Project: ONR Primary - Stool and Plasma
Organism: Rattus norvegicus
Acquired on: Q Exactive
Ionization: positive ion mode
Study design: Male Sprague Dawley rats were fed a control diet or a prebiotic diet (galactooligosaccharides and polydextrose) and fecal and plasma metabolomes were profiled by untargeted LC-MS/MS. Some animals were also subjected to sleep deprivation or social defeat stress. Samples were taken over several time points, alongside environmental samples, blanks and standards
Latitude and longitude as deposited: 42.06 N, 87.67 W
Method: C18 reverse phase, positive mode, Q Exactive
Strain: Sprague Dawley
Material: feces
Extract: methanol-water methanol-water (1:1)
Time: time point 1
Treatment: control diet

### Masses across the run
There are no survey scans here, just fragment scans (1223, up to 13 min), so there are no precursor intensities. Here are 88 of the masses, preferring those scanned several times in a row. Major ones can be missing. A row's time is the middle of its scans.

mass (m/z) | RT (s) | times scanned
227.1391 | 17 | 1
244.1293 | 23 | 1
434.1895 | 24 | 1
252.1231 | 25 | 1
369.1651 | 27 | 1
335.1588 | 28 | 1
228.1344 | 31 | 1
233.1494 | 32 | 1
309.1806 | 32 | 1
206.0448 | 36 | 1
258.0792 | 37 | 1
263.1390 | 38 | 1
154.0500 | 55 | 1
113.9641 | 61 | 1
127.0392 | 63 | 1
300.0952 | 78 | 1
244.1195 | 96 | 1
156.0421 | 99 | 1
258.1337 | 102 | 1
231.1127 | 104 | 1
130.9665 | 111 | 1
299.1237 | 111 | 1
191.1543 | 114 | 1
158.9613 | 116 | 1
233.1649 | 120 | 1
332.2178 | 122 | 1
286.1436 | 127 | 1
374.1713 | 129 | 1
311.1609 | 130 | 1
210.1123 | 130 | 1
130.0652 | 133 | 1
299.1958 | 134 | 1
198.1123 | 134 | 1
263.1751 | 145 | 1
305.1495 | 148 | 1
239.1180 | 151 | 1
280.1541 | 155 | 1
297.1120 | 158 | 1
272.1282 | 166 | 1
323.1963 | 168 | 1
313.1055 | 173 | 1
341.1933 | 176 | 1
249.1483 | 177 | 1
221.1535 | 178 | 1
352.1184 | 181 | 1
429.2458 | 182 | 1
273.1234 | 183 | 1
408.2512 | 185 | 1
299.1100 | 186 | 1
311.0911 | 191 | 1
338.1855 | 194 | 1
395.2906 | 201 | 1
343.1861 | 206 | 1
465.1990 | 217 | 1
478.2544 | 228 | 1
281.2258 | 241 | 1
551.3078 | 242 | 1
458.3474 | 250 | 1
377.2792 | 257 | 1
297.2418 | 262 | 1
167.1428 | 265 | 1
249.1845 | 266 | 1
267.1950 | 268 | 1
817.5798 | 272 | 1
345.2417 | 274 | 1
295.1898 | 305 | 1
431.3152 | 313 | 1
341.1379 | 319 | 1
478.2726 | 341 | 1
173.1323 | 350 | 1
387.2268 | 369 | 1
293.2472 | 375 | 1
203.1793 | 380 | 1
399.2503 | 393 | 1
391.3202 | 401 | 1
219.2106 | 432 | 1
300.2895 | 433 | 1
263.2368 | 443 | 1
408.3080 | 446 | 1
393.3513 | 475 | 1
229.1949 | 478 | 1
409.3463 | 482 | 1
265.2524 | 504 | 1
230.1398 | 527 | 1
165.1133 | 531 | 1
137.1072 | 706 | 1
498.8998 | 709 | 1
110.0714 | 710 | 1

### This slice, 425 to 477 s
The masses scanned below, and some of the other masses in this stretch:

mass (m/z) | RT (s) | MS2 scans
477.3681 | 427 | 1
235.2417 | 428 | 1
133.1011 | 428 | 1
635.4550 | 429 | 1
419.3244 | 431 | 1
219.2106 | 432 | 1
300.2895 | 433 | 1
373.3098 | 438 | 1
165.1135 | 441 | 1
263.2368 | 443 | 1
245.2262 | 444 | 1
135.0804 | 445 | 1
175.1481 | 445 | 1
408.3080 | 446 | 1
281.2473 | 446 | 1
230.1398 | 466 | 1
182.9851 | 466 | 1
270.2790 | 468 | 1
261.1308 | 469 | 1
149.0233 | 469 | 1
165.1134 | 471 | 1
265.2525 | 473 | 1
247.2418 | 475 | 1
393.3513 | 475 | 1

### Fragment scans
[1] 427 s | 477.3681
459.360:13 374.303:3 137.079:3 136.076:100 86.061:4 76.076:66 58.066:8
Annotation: Assigned ions: 459.360 C28H47N2O3+, 136.076 C8H10NO+, 76.076 C3H10NO+, 58.066 C3H8N+. C28H49N2O4+; most likely C28H48N2O4 as [M+H]+. No structure assigned. Likely class: Carboxylic acids and derivatives.

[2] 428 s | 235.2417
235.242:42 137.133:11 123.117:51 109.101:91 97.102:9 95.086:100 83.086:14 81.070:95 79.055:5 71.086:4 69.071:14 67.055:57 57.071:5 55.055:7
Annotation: Assigned product ions: 95.086 C7H11+, 81.070 C6H9+. Ion formula C17H31+; adduct and structure open.
Structure candidates, most likely first: heptadeca-8,10-dien-7-ol, CCCCCCC=CC=CC(O)CCCCCC as [M+H-H2O]+ (0.12); heptadeca-9,11-dien-8-ol, CCCCCC=CC=CC(O)CCCCCCC as [M+H-H2O]+ (0.12); heptadeca-7,9-dien-6-ol, CCCCCCCC=CC=CC(O)CCCCC as [M+H-H2O]+ (0.12); 3Z,6Z,9Z-Heptadecatriene, CCC=CCC=CCC=CCCCCCCC as [M+H]+ (0.08); something else (0.56)

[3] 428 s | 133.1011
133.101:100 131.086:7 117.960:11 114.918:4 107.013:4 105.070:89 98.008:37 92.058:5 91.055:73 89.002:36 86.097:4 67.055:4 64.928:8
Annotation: Assigned product ions: 105.070 C8H9+, 91.055 C7H7+. Ion formula C10H13+; adduct and structure open.

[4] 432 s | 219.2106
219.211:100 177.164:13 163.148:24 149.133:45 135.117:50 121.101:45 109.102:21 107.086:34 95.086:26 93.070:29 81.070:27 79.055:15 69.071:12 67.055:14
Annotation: Peaks explained: 149.133 C11H17+, 135.117 C10H15+, 121.101 C9H13+. Ion formula C16H27+; adduct and structure open.

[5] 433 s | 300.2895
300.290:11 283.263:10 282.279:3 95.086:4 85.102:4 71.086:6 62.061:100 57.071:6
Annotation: Fragments: 283.263 C18H35O2+, 95.086 C7H11+, 85.102 C6H13+, 71.086 C5H11+, 62.061 C2H8NO+, 57.071 C4H9+. [M+H]+ of Palmitoylethanolamide (C18H37NO2); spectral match. CCCCCCCCCCCCCCCC(=O)NCCO Chain isomers are possible. (Carboximidic acids and derivatives)

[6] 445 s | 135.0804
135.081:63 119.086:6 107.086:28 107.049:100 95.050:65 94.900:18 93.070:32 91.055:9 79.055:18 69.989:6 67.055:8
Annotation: Fragment formulas: 107.049 C7H7O+, 95.050 C6H7O+, 93.070 C7H9+. Ion formula C9H11O+; adduct and structure open. Likely class: Phenol ethers.

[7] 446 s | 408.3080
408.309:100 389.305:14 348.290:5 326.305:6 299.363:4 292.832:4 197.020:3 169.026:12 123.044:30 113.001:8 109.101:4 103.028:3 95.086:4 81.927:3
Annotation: C22H43NNaO4+; most likely C22H43NO4 as [M+Na]+. No structure assigned. This ion alone may not settle the call.

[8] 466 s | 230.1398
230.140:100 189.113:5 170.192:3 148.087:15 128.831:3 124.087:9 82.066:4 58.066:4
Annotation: Assigned ions: 148.087 C8H10N3+, 124.087 C6H10N3+, 58.066 C3H8N+. Ion formula C12H16N5+; adduct and structure open. Likely class: Diazines.

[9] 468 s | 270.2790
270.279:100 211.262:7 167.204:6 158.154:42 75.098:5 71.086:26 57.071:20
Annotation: Assigned ions: 158.154 C9H20NO+, 71.086 C5H11+, 57.071 C4H9+. C17H36NO+; most likely C17H35NO as [M+H]+. No structure assigned.
Structure candidates for C17H35NO [M+H]+, most likely first: N,N-bis(2-ethylhexyl)formamide, CCCCC(CC)CN(C=O)CC(CC)CCCC (0.28); N,N-dioctylformamide, CCCCCCCCN(C=O)CCCCCCCC (0.06); N-octylnonanamide, CCCCCCCCNC(=O)CCCCCCCC (0.04); something else (0.62)

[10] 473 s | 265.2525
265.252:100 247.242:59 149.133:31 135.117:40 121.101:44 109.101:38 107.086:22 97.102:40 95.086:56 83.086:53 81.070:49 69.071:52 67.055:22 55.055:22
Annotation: Fragment formulas: 247.242 C18H31+, 95.086 C7H11+, 83.086 C6H11+, 69.071 C5H9+. Ion formula C18H33O+; adduct and structure open. Likely class: Fatty Acyls.

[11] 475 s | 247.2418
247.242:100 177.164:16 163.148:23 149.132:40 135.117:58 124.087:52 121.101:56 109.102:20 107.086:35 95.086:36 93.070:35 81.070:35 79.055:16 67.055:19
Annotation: Assigned product ions: 149.132 C11H17+, 135.117 C10H15+, 121.101 C9H13+, 95.086 C7H11+. Ion formula C18H31+; adduct and structure open.

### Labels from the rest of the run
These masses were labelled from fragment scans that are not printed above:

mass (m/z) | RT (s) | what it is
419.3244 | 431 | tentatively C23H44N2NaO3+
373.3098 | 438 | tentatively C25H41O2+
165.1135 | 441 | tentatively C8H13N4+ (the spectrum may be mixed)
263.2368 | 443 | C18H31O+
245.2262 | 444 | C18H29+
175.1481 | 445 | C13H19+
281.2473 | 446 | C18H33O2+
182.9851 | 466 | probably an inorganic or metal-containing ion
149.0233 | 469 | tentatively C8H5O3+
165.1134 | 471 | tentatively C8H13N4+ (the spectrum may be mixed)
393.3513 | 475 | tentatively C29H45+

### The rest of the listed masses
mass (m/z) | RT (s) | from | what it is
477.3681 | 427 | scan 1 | probably C28H48N2O4 [M+H]+
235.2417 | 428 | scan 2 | C17H31+
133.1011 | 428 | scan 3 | C10H13+
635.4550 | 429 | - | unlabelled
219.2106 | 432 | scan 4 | C16H27+
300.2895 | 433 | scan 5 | putatively Palmitoylethanolamide or an isomer, C18H37NO2 [M+H]+
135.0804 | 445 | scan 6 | C9H11O+
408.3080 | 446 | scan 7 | probably C22H43NO4 [M+Na]+
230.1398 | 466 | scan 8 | C12H16N5+
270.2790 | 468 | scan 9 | probably C17H35NO [M+H]+
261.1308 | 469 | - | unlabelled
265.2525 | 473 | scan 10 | C18H33O+
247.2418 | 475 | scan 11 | C18H31+